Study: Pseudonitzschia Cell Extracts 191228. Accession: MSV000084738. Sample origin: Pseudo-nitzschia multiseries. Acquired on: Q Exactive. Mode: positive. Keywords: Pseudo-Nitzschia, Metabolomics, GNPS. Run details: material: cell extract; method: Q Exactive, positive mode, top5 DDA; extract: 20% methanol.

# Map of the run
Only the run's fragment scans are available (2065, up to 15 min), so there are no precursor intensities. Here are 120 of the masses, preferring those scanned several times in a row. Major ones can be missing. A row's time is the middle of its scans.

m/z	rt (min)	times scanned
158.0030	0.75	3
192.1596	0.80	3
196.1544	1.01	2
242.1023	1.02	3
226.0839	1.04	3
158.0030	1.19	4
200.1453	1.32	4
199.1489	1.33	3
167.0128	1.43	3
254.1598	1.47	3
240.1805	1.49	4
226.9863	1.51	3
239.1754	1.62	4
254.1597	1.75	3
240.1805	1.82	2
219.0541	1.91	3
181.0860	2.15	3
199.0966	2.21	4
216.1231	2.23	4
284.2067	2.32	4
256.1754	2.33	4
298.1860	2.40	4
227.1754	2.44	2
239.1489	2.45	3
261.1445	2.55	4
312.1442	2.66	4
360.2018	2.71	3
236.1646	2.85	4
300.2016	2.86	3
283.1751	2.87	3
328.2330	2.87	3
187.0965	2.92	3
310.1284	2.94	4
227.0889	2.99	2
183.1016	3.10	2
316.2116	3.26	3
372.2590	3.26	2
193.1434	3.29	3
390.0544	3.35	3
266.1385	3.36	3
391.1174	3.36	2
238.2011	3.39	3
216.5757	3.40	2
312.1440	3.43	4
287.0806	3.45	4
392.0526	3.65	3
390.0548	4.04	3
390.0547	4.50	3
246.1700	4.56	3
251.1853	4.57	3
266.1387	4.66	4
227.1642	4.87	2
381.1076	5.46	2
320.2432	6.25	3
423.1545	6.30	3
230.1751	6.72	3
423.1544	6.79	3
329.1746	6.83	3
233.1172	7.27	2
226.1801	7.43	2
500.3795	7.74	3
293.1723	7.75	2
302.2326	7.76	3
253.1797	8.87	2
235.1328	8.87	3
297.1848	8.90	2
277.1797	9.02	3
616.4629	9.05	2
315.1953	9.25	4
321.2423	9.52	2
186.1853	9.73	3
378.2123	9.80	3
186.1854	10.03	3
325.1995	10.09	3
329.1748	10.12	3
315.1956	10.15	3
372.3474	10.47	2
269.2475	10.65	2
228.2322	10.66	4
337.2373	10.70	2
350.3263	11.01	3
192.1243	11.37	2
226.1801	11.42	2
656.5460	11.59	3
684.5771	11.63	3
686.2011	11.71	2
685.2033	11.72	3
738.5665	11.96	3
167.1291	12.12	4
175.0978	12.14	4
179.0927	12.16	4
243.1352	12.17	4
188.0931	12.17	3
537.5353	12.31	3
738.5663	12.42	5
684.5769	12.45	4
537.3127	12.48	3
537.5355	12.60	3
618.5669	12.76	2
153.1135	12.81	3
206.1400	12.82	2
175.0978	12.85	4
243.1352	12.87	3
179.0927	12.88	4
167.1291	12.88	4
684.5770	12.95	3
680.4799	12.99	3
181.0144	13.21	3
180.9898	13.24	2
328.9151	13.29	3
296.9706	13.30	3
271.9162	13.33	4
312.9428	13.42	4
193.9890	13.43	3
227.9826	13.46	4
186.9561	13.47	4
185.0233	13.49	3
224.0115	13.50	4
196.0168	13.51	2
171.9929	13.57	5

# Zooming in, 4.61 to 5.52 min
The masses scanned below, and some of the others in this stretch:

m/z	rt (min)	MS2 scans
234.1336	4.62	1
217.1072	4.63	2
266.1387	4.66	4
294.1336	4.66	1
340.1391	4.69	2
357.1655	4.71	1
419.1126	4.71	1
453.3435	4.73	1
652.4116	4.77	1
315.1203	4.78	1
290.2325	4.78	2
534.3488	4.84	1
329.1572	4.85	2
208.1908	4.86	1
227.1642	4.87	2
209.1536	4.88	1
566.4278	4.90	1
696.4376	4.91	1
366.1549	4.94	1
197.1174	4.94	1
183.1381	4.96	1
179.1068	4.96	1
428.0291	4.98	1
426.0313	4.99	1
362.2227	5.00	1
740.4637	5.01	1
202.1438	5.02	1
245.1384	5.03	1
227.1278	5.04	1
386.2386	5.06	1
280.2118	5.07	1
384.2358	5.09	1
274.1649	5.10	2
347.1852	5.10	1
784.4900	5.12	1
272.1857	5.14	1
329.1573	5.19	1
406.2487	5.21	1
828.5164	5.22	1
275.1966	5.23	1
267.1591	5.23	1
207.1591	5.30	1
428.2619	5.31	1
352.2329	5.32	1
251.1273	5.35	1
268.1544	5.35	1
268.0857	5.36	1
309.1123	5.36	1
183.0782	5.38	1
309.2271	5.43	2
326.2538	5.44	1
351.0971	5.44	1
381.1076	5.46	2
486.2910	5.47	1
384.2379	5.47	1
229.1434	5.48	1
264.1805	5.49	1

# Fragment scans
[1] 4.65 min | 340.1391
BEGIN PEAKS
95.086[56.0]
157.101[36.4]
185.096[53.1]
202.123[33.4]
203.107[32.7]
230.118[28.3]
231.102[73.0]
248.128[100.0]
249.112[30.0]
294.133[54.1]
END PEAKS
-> Ion formula C16H22NO7+; adduct and structure open. Confidence 0.99.
Assigned peaks:
- m/z 95.086 C7H11+
- m/z 157.101 C12H13+ loss of C4H9NO7
- m/z 185.096 C13H13O+ loss of C3H9NO6
- m/z 202.123 C13H16NO+ loss of C3H6O6
- m/z 203.107 C13H15O2+ loss of C3H7NO5
- m/z 230.118 C14H16NO2+ loss of C2H6O5
- m/z 231.102 C14H15O3+ loss of C2H7NO4
- m/z 248.128 C14H18NO3+ loss of C2H4O4
- m/z 249.112 C14H17O4+ loss of C2H5NO3
- m/z 294.133 C15H20NO5+ loss of CH2O2

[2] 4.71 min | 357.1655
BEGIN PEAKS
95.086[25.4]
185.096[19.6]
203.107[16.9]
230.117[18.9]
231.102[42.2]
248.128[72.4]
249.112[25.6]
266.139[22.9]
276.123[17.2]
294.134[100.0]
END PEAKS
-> Ion formula probably C16H25N2O7+. Confidence 0.62.
Assigned peaks:
- m/z 95.086 C7H11+
- m/z 185.096 C13H13O+
- m/z 203.107 C13H15O2+ loss of C3H10N2O5
- m/z 230.117 C14H16NO2+
- m/z 231.102 C14H15O3+
- m/z 248.128 C14H18NO3+ loss of C2H7NO4
- m/z 249.112 C14H17O4+ loss of C2H8N2O3
- m/z 266.139 C14H20NO4+ loss of C2H5NO3
- m/z 276.123 C15H18NO4+
- m/z 294.134 C15H20NO5+ loss of CH5NO2

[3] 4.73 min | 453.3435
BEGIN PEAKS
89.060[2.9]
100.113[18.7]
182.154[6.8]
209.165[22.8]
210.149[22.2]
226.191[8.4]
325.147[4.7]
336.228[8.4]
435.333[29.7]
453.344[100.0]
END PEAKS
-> Ion formula C24H45N4O4+; adduct and structure open. Confidence 1.00. Likely class: Lactams.
Assigned peaks:
- m/z 100.113 C6H14N+
- m/z 182.154 C11H20NO+
- m/z 209.165 C12H21N2O+
- m/z 210.149 C12H20NO2+
- m/z 226.191 C12H24N3O+
- m/z 435.333 C24H43N4O3+ loss of H2O
- m/z 453.344 C24H45N4O4+ precursor

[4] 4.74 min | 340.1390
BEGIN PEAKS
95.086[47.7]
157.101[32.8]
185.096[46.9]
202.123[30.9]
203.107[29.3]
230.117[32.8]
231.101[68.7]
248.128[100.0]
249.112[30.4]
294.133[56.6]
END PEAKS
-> Ion formula C16H22NO7+; adduct and structure open. Confidence 0.99.
Assigned peaks:
- m/z 95.086 C7H11+
- m/z 157.101 C12H13+ loss of C4H9NO7
- m/z 185.096 C13H13O+ loss of C3H9NO6
- m/z 202.123 C13H16NO+ loss of C3H6O6
- m/z 203.107 C13H15O2+ loss of C3H7NO5
- m/z 230.117 C14H16NO2+ loss of C2H6O5
- m/z 231.101 C14H15O3+ loss of C2H7NO4
- m/z 248.128 C14H18NO3+ loss of C2H4O4
- m/z 249.112 C14H17O4+ loss of C2H5NO3

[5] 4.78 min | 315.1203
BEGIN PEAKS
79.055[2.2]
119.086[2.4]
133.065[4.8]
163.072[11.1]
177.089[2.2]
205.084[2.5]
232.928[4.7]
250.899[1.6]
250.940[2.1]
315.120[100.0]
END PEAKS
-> Ion formula C16H20NaO5+; adduct and structure open. Another ion of the same compound would help confirm this. Confidence 0.93.
Assigned peaks:
- m/z 79.055 C6H7+
- m/z 119.086 C9H11+ loss of C7H9NaO5
- m/z 133.065 C9H9O+ loss of C7H11NaO4
- m/z 163.072 C8H12NaO2+ loss of C8H8O3
- m/z 177.089 C9H14NaO2+ loss of C7H6O3
- m/z 205.084 C10H14NaO3+ loss of C6H6O2
- m/z 315.120 C16H20NaO5+ precursor

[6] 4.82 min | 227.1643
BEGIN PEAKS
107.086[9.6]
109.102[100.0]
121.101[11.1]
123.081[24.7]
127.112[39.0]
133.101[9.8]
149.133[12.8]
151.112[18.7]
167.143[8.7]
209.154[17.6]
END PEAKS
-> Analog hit: 7-methylidene-10-oxo-4-propan-2-ylundec-5-enoic acid | C=C(C=CC(CCC(=O)O)C(C)C)CCC(C)=O | [M+H]+ | delta -26.0157 | -C2H2. Likely C13H22O3, observed as [M+H]+. The link is tentative.
Assigned peaks:
- m/z 107.086 C8H11+ loss of C5H12O3
- m/z 109.102 C8H13+ loss of C5H10O3
- m/z 121.101 C9H13+ loss of C4H10O3
- m/z 123.081 C8H11O+ loss of C5H12O2
- m/z 127.112 C8H15O+ loss of C5H8O2
- m/z 133.101 C10H13+
- m/z 149.133 C11H17+ loss of C2H6O3
- m/z 151.112 C10H15O+ loss of C3H8O2
- m/z 167.143 C11H19O+ loss of C2H4O2
- m/z 209.154 C13H21O2+ loss of H2O

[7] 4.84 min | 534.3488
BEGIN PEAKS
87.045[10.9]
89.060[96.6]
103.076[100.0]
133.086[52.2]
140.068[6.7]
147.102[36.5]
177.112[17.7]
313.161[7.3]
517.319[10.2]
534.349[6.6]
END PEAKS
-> Likely COCCOCCOCCOCCOCCOCCOCCOCCOCCOCCOCCO (C23H48O12, [M+NH4]+). Confidence 0.76. Likely class: Organooxygen compounds.
Assigned peaks:
- m/z 87.045 C4H7O2+
- m/z 89.060 C4H9O2+
- m/z 103.076 C5H11O2+ from *CCOCCOC
- m/z 133.086 C6H13O3+
- m/z 147.102 C7H15O3+ from *CCOCCOCCOC
- m/z 177.112 C8H17O4+
- m/z 534.349 C23H52NO12+ precursor
Structure candidates for C23H48O12 [M+NH4]+, most likely first:
- COCCOCCOCCOCCOCCOCCOCCOCCOCCOCCOCCO, p=76%
- other, p=24%

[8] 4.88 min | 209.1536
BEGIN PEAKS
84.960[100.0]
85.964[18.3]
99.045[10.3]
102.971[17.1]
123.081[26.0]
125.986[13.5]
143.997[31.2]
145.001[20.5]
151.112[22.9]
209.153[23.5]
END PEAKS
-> Elutes with scan 6, and the two masses fit one molecule, C13H22O3, as [M+H]+ there and [M+H-H2O]+ here. The ion is then C13H21O2+.

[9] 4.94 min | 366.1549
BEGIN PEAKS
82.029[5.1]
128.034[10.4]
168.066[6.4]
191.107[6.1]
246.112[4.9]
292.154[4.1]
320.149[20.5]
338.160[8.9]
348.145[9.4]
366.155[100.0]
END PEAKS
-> Ion C18H24NO7+, likely [M+H]+ of C18H23NO7; structure open. Confidence 0.83.
Assigned peaks:
- m/z 82.029 C4H4NO+
- m/z 128.034 C5H6NO3+
- m/z 168.066 C8H10NO3+ loss of C10H14O4
- m/z 191.107 C12H15O2+ loss of C6H9NO5
- m/z 320.149 C17H22NO5+ loss of CH2O2
- m/z 338.160 C17H24NO6+ loss of CO
- m/z 348.145 C18H22NO6+ loss of H2O
- m/z 366.155 C18H24NO7+ precursor

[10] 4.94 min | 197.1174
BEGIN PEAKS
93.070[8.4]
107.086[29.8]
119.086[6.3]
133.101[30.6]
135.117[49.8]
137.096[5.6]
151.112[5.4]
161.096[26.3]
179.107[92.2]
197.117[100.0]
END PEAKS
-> C11H16O3, seen as [M+H]+. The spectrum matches Loliolide, CC1(C)CC(O)CC2(C)OC(=O)C=C12 (MSI level 2). Stereochemistry is not determined.
Assigned peaks:
- m/z 93.070 C7H9+ loss of C4H8O3
- m/z 107.086 C8H11+ loss of C3H6O3
- m/z 119.086 C9H11+ loss of C2H6O3
- m/z 133.101 C10H13+ loss of CH2O2 + H2O
- m/z 135.117 C10H15+ loss of CH2O3
- m/z 137.096 C9H13O+ loss of C2H4O2
- m/z 151.112 C10H15O+ loss of CH2O2
- m/z 161.096 C11H13O+ loss of 2 H2O
- m/z 179.107 C11H15O2+ loss of H2O
- m/z 197.117 C11H17O3+ precursor

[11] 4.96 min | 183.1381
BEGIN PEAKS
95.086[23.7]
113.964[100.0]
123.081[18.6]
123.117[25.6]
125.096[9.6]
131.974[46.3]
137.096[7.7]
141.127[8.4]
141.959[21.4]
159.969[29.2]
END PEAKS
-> Ion C11H19O2+, likely [M+H]+ of C11H18O2; structure open. Much of the strong signal is not assigned to this ion.

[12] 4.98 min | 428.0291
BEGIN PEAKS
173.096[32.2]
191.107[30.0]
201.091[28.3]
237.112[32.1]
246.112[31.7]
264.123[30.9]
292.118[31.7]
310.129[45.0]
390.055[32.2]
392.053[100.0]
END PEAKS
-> Losses from the precursor: HCl to 392.053. By mass alone: 173.096 C12H13O+. No formula scored well. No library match.

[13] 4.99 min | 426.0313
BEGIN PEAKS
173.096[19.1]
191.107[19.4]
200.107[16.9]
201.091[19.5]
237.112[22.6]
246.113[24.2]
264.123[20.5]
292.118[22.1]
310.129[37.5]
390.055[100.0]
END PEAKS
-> Losses from the precursor: HCl to 390.055. No formula scored well. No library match.

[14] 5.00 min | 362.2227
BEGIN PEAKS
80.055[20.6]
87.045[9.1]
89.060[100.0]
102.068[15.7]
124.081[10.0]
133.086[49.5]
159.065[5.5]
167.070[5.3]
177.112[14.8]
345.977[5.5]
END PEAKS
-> By mass alone: 133.086 C6H13O3+, 89.060 C4H9O2+, 87.045 C4H7O2+. Commonly read as 133.086 (polyethylene glycol unit), 89.060 (polyethylene glycol unit), though other structures fit. No formula scored well. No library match.

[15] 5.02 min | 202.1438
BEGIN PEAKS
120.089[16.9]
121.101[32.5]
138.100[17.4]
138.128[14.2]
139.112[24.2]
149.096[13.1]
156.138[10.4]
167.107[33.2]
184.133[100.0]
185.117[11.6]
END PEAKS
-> [M+H]+ of C10H19NO3; best candidate, uncertain: 10-amino-10-oxodecanoic acid, NC(=O)CCCCCCCCC(=O)O. Confidence 0.60. Likely class: Fatty Acyls.
Assigned peaks:
- m/z 121.101 C9H13+
- m/z 138.128 C9H16N+ loss of CH2O2 + H2O
- m/z 139.112 C9H15O+ loss of CH5NO2
- m/z 149.096 C10H13O+ loss of 2 H2O + NH3
- m/z 156.138 C9H18NO+ loss of CH2O2
- m/z 167.107 C10H15O2+ loss of H2O + NH3
- m/z 184.133 C10H18NO2+ loss of H2O
- m/z 185.117 C10H17O3+ loss of NH3
Structure candidates for C10H19NO3 [M+H]+, most likely first:
- 10-amino-10-oxodecanoic acid, NC(=O)CCCCCCCCC(=O)O, p=60%
- 8-amino-3,6-dimethyl-8-oxooctanoic acid, CC(CCC(C)CC(=O)O)CC(N)=O, p=8%
- other, p=32%

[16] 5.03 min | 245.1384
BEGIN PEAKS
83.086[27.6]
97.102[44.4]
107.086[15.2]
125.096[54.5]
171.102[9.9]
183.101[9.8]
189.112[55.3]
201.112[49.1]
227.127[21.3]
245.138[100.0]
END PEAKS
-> Ion formula C12H21O5+; adduct and structure open. Confidence 0.99.
Assigned peaks:
- m/z 83.086 C6H11+ loss of C6H10O5
- m/z 97.102 C7H13+ loss of C5H8O5
- m/z 107.086 C8H11+ loss of C4H10O5
- m/z 125.096 C8H13O+ loss of C4H8O4
- m/z 171.102 C9H15O3+ loss of C3H6O2
- m/z 189.112 C9H17O4+ loss of C3H4O
- m/z 201.112 C10H17O4+ loss of C2H4O
- m/z 245.138 C12H21O5+ precursor

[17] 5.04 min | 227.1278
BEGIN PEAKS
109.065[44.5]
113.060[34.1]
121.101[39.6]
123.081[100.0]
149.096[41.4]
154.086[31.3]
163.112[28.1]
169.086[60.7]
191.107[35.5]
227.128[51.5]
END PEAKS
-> Ion formula C12H19O4+; adduct and structure open. Confidence 1.00.
Assigned peaks:
- m/z 109.065 C7H9O+ loss of C5H10O3
- m/z 113.060 C6H9O2+ loss of C6H10O2
- m/z 121.101 C9H13+ loss of C3H6O4
- m/z 123.081 C8H11O+ loss of C4H8O3
- m/z 149.096 C10H13O+ loss of C2H6O3
- m/z 163.112 C11H15O+ loss of CH2O2 + H2O
- m/z 169.086 C9H13O3+ loss of C3H6O
- m/z 191.107 C12H15O2+ loss of 2 H2O
- m/z 227.128 C12H19O4+ precursor

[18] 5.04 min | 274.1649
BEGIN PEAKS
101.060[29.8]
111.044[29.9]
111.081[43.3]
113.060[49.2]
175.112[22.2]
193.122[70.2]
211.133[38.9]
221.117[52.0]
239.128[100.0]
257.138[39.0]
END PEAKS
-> Ion formula C13H24NO5+; adduct and structure open. Confidence 1.00.
Assigned peaks:
- m/z 101.060 C5H9O2+ loss of C8H15NO3
- m/z 111.044 C6H7O2+ loss of C7H17NO3
- m/z 111.081 C7H11O+ loss of C6H13NO4
- m/z 113.060 C6H9O2+ loss of C7H15NO3
- m/z 175.112 C12H15O+
- m/z 193.122 C12H17O2+
- m/z 211.133 C12H19O3+ loss of CH5NO2
- m/z 221.117 C13H17O3+ loss of 2 H2O + NH3
- m/z 239.128 C13H19O4+ loss of H2O + NH3
- m/z 257.138 C13H21O5+ loss of NH3

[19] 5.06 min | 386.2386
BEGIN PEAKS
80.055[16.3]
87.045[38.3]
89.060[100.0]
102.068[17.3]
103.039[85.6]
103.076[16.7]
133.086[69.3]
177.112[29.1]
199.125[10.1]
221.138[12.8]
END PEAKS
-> Ion C16H36NO9+, likely [M+NH4]+ of C16H32O9; structure open. Confidence 0.79.
Assigned peaks:
- m/z 87.045 C4H7O2+
- m/z 89.060 C4H9O2+
- m/z 103.039 C4H7O3+
- m/z 103.076 C5H11O2+
- m/z 133.086 C6H13O3+
- m/z 177.112 C8H17O4+
- m/z 221.138 C10H21O5+ loss of C6H15NO4

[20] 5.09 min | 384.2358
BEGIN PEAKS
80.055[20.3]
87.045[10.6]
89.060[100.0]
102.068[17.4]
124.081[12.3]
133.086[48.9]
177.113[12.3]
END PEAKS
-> By mass alone: 133.086 C6H13O3+, 89.060 C4H9O2+, 87.045 C4H7O2+. Commonly read as 133.086 (polyethylene glycol unit), 89.060 (polyethylene glycol unit), though other structures fit. Ranked ion formulas (unconfirmed): C18H35NNaO6+, score 0.09. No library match.

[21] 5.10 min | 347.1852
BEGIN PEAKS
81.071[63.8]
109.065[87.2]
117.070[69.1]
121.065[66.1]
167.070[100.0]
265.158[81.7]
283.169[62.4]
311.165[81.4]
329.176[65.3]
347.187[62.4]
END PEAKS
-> Ion formula C20H27O5+; adduct and structure open. Confidence 0.99.
Assigned peaks:
- m/z 81.071 C6H9+
- m/z 109.065 C7H9O+
- m/z 117.070 C9H9+
- m/z 121.065 C8H9O+
- m/z 167.070 C9H11O3+ loss of C11H16O2
- m/z 265.158 C19H21O+
- m/z 311.165 C20H23O3+ loss of 2 H2O
- m/z 329.176 C20H25O4+ loss of H2O
- m/z 347.187 C20H27O5+ precursor
Structure candidates for C20H26O5 [M+H]+, most likely first:
- 19-Noraldosterone, O=CC12CC(O)C3C4CCC(=O)C=C4CCC3C1CCC2C(=O)CO, p=5%
- uprolide N, C=C1C(=O)OC2C(=O)C(C)=CCCC(C)(O)C=CCC3(C)OC3CC12, p=5%
- other, p=90%

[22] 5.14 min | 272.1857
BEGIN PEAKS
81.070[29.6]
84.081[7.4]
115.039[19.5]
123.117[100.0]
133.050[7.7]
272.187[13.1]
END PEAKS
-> Ion formula C14H26NO4+; adduct and structure open. Confidence 1.00.
Assigned peaks:
- m/z 81.070 C6H9+ loss of C8H17NO4
- m/z 84.081 C5H10N+ loss of C9H16O4
- m/z 115.039 C5H7O3+ loss of C9H19NO
- m/z 123.117 C9H15+ loss of C5H11NO4
- m/z 133.050 C5H9O4+ loss of C9H17N
- m/z 272.187 C14H26NO4+ precursor

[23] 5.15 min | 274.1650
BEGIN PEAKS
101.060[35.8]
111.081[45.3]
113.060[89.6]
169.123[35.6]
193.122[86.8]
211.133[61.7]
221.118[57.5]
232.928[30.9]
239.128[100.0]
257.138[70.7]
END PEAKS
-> Ion formula C13H24NO5+; adduct and structure open. Confidence 1.00.
Assigned peaks:
- m/z 101.060 C5H9O2+ loss of C8H15NO3
- m/z 111.081 C7H11O+ loss of C6H13NO4
- m/z 113.060 C6H9O2+ loss of C7H15NO3
- m/z 169.123 C10H17O2+ loss of C3H7NO3
- m/z 193.122 C12H17O2+
- m/z 211.133 C12H19O3+ loss of CH5NO2
- m/z 221.118 C13H17O3+ loss of 2 H2O + NH3
- m/z 239.128 C13H19O4+ loss of H2O + NH3
- m/z 257.138 C13H21O5+ loss of NH3

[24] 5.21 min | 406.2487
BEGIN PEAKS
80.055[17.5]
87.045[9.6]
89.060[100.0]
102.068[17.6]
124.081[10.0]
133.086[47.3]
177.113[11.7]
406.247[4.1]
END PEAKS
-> By mass alone: 133.086 C6H13O3+, 89.060 C4H9O2+, 87.045 C4H7O2+. Commonly read as 133.086 (polyethylene glycol unit), 89.060 (polyethylene glycol unit), though other structures fit. No formula scored well. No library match.

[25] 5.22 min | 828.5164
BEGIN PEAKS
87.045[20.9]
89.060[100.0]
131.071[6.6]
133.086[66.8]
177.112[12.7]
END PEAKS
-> Likely OCCOCCOCCOCCOCCOCCOCCOCCOCCOCCOCCOCCOCCOCCOCCOCCOCCOCCO (C36H74O19, [M+NH4]+). Confidence 0.70. Likely class: Organooxygen compounds.
Assigned peaks:
- m/z 87.045 C4H7O2+
- m/z 89.060 C4H9O2+ from *CCOCCO
- m/z 131.071 C6H11O3+
- m/z 133.086 C6H13O3+ from *CCOCCOCCO
- m/z 177.112 C8H17O4+ from *CCOCCOCCOCCO
Structure candidates for C36H74O19 [M+NH4]+, most likely first:
- OCCOCCOCCOCCOCCOCCOCCOCCOCCOCCOCCOCCOCCOCCOCCOCCOCCOCCO, p=70%
- other, p=30%

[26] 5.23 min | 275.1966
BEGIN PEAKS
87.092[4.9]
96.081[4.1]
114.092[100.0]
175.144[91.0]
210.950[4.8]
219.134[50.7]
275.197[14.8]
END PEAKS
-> Ion C13H27N2O4+, likely [M+H]+ of C13H26N2O4; structure open. Confidence 0.91.
Assigned peaks:
- m/z 87.092 C4H11N2+ loss of C9H16O4
- m/z 96.081 C6H10N+ loss of C7H17NO4
- m/z 114.092 C6H12NO+ loss of C7H15NO3
- m/z 175.144 C8H19N2O2+ loss of C5H8O2
- m/z 219.134 C9H19N2O4+ loss of C4H8
- m/z 275.197 C13H27N2O4+ precursor

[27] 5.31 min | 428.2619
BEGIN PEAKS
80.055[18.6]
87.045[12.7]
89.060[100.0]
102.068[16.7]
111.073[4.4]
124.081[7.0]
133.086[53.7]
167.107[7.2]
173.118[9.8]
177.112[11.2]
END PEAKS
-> By mass alone: 173.118 C9H17O3+, 133.086 C6H13O3+, 89.060 C4H9O2+, 87.045 C4H7O2+. Commonly read as 133.086 (polyethylene glycol unit), 89.060 (polyethylene glycol unit), though other structures fit. Ranked ion formulas (unconfirmed): C20H39NNaO7+, score 0.14. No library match.

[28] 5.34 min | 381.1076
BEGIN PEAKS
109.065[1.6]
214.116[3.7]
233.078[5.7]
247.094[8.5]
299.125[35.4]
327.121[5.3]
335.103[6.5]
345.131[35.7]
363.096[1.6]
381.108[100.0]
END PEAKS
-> Ion C17H23ClNaO6+, likely [M+Na]+ of C17H23ClO6; structure open. Confidence 0.88.
Assigned peaks:
- m/z 109.065 C7H9O+
- m/z 233.078 C11H14NaO4+ loss of C6H9ClO2
- m/z 247.094 C12H16NaO4+ loss of C5H7ClO2
- m/z 299.125 C16H20NaO4+ loss of CH3ClO2
- m/z 335.103 C16H21ClNaO4+ loss of CH2O2
- m/z 345.131 C17H22NaO6+ loss of HCl
- m/z 381.108 C17H23ClNaO6+ precursor

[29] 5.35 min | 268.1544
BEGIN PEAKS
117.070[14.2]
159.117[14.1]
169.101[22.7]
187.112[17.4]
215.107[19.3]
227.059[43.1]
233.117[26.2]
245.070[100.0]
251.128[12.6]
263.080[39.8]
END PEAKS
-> Ion formula probably C14H22NO4+. Much of the strong signal is not assigned to this ion.

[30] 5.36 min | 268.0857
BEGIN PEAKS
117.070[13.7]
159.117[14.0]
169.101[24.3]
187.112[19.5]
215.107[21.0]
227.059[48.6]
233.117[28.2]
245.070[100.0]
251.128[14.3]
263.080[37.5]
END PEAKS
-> By mass alone: 117.070 C9H9+. No formula scored well. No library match.

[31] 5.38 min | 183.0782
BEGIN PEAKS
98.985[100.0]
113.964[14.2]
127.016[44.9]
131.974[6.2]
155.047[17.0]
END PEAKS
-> [M+H]+ of C6H15O4P: Triethyl phosphate, CCOP(=O)(OCC)OCC. Confidence 0.97. Likely class: Organic phosphoric acids and derivatives.
Assigned peaks:
- m/z 98.985 H4O4P+ loss of C6H12
- m/z 127.016 C2H8O4P+ loss of C4H8
- m/z 155.047 C4H12O4P+ loss of C2H4
Structure candidates for C6H15O4P [M+H]+, most likely first:
- Triethyl phosphate, CCOP(=O)(OCC)OCC, p=97%
- other, p=3%

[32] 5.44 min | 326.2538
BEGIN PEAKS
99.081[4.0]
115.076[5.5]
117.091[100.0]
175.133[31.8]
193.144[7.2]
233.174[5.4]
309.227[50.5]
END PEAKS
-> Tentatively PPG (5), CC(O)COC(C)COC(C)COC(C)COC(C)CO or a related isomer (C15H32O6, [M+NH4]+). Confidence 0.57. Likely class: Organooxygen compounds.
Assigned peaks:
- m/z 99.081 C6H11O+
- m/z 115.076 C6H11O2+
- m/z 117.091 C6H13O2+
- m/z 175.133 C9H19O3+
- m/z 193.144 C9H21O4+ loss of C6H15NO2
- m/z 233.174 C12H25O4+
- m/z 309.227 C15H33O6+ loss of NH3
Structure candidates for C15H32O6 [M+NH4]+, most likely first:
- PPG (5), CC(O)COC(C)COC(C)COC(C)COC(C)CO, p=33%
- OCCCOCCCOCCCOCCCOCCCO, p=22%
- CC(O)COCC(C)OCC(C)OCC(C)OCC(C)O (in silico), p=6%
- CC(O)COC(C)COCC(C)OCC(C)OCC(C)O, p=4%
- CC(O)COCC(C)OC(C)COCC(C)OC(C)CO, p=3%
- other, p=32%

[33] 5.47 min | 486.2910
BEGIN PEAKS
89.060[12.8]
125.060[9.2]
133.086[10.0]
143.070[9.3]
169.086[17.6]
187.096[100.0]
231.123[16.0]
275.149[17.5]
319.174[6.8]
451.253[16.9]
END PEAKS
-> Ion C21H44NO11+, likely [M+NH4]+ of C21H40O11; structure open. Confidence 0.95.
Assigned peaks:
- m/z 89.060 C4H9O2+
- m/z 125.060 C7H9O2+
- m/z 133.086 C6H13O3+
- m/z 143.070 C7H11O3+
- m/z 169.086 C9H13O3+
- m/z 187.096 C9H15O4+
- m/z 231.123 C11H19O5+
Structure candidates for C21H40O11 [M+NH4]+, most likely first:
- O=C(O)CCCCCC(=O)OCCOCCOCCOCCOCCOCCOCCO (in silico), p=16%
- other, p=84%

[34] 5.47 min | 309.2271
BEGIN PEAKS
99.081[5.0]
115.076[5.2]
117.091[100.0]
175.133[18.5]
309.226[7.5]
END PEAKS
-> Elutes with scan 32, and together they fit one molecule, C15H32O6, as [M+NH4]+ there and [M+H]+ here. The ion is then C15H33O6+.
Assigned peaks:
- m/z 99.081 C6H11O+
- m/z 115.076 C6H11O2+
- m/z 117.091 C6H13O2+ loss of C9H20O4
- m/z 175.133 C9H19O3+ loss of C6H14O3
- m/z 309.226 C15H33O6+ precursor

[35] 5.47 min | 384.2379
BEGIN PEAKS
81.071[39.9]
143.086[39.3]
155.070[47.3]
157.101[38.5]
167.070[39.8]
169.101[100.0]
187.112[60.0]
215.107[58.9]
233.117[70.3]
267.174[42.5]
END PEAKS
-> Ion C20H34NO6+, likely [M+NH4]+ of C20H30O6; structure open. Confidence 0.98.
Assigned peaks:
- m/z 81.071 C6H9+
- m/z 143.086 C11H11+
- m/z 155.070 C8H11O3+
- m/z 157.101 C12H13+
- m/z 167.070 C9H11O3+
- m/z 169.101 C13H13+
- m/z 187.112 C13H15O+

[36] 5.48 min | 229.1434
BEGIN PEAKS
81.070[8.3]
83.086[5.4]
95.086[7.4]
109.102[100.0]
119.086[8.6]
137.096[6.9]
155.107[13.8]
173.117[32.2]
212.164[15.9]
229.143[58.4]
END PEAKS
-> Ion C12H21O4+, likely [M+H]+ of C12H20O4; structure open. Confidence 0.91.
Assigned peaks:
- m/z 81.070 C6H9+ loss of C6H12O4
- m/z 83.086 C6H11+ loss of C6H10O4
- m/z 95.086 C7H11+ loss of C5H10O4
- m/z 109.102 C8H13+ loss of C4H8O4
- m/z 119.086 C9H11+
- m/z 137.096 C9H13O+ loss of C3H8O3
- m/z 155.107 C9H15O2+ loss of C3H6O2
- m/z 173.117 C9H17O3+ loss of C3H4O
- m/z 229.143 C12H21O4+ precursor

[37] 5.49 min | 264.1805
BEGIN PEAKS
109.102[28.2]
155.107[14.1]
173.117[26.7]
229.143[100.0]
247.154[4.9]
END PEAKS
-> A weak lead: MG 9:1;O, C12H22O5, [M+NH4]+. Confidence 0.56.
Assigned peaks:
- m/z 109.102 C8H13+
- m/z 155.107 C9H15O2+
- m/z 173.117 C9H17O3+ loss of C3H9NO2
- m/z 229.143 C12H21O4+ loss of H2O + NH3
- m/z 247.154 C12H23O5+ loss of NH3

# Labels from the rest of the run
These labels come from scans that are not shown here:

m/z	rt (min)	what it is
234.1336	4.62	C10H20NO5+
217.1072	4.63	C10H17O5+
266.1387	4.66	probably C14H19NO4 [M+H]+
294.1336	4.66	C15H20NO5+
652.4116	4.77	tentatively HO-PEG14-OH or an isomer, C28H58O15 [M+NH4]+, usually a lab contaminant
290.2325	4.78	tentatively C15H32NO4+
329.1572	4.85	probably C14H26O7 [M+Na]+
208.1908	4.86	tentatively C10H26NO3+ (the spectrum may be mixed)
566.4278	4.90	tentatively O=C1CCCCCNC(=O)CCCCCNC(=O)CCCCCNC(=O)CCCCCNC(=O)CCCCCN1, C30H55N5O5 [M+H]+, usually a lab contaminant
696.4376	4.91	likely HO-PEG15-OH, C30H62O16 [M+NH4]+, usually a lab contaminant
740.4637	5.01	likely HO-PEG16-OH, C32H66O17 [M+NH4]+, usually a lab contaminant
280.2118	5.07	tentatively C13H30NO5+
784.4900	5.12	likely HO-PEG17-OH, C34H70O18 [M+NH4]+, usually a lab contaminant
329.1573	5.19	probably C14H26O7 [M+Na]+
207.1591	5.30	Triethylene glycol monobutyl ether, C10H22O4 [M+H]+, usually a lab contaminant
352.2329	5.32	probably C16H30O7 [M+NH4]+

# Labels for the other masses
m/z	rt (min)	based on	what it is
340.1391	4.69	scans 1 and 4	C16H22NO7+
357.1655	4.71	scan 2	tentatively C16H25N2O7+
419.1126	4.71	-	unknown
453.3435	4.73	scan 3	C24H45N4O4+
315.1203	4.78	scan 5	probably C16H20NaO5+
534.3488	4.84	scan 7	likely COCCOCCOCCOCCOCCOCCOCCOCCOCCOCCOCCO, C23H48O12 [M+NH4]+, usually a lab contaminant
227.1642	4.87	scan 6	probably C13H22O3 [M+H]+
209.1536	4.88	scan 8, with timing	probably [M+H-H2O]+ of the molecule that gives 227.1642 (C13H22O3)
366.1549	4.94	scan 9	probably C18H23NO7 [M+H]+
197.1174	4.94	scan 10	putatively Loliolide, C11H16O3 [M+H]+
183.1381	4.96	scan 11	probably C11H18O2 [M+H]+ (the spectrum may be mixed)
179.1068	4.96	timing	probably [M+H-H2O]+ of the molecule that gives 197.1174 (putatively Loliolide)
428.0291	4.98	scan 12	unknown
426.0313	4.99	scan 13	unknown
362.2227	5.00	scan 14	unknown
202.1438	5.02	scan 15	tentatively 10-amino-10-oxodecanoic acid, C10H19NO3 [M+H]+
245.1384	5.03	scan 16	C12H21O5+
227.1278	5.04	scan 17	C12H19O4+
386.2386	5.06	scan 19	probably C16H32O9 [M+NH4]+
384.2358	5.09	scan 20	unknown
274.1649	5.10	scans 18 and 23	C13H24NO5+
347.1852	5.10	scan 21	C20H27O5+
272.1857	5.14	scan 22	C14H26NO4+
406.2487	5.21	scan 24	unknown
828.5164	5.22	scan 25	likely OCCOCCOCCOCCOCCOCCOCCOCCOCCOCCOCCOCCOCCOCCOCCOCCOCCOCCO, C36H74O19 [M+NH4]+, usually a lab contaminant
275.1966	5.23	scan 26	probably C13H26N2O4 [M+H]+
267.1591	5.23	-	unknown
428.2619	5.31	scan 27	unknown
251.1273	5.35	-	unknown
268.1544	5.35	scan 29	tentatively C14H22NO4+ (the spectrum may be mixed)
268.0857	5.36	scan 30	unknown
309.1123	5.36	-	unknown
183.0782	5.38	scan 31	Triethyl phosphate, C6H15O4P [M+H]+, usually a lab contaminant
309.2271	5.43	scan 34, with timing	probably [M+H]+ of the molecule that gives 326.2538 (tentatively PPG (5) or an isomer), usually a lab contaminant
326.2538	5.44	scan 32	tentatively PPG (5) or an isomer, C15H32O6 [M+NH4]+, usually a lab contaminant
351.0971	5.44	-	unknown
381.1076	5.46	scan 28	probably C17H23ClO6 [M+Na]+
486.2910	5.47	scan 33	probably C21H40O11 [M+NH4]+
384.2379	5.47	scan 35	probably C20H30O6 [M+NH4]+
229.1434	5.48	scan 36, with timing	probably [M+H-H2O]+ of the molecule that gives 264.1805 (tentatively MG 9:1;O)
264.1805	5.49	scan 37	tentatively MG 9:1;O, C12H22O5 [M+NH4]+

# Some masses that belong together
- At 4.87 min, 2 masses probably come from one molecule, C13H22O3: 227.1642 [M+H]+ and 209.1536 [M+H-H2O]+.
- At 4.94 min, 2 masses probably come from one molecule, putatively Loliolide (C11H16O3): 197.1174 [M+H]+ and 179.1068 [M+H-H2O]+.
- At 5.44 min, 2 masses probably come from one molecule, tentatively PPG (5) or an isomer (C15H32O6), usually a lab contaminant: 326.2538 [M+NH4]+ and 309.2271 [M+H]+.
- At 5.49 min, 2 masses probably come from one molecule, tentatively MG 9:1;O (C12H22O5): 264.1805 [M+NH4]+ and 229.1434 [M+H-H2O]+.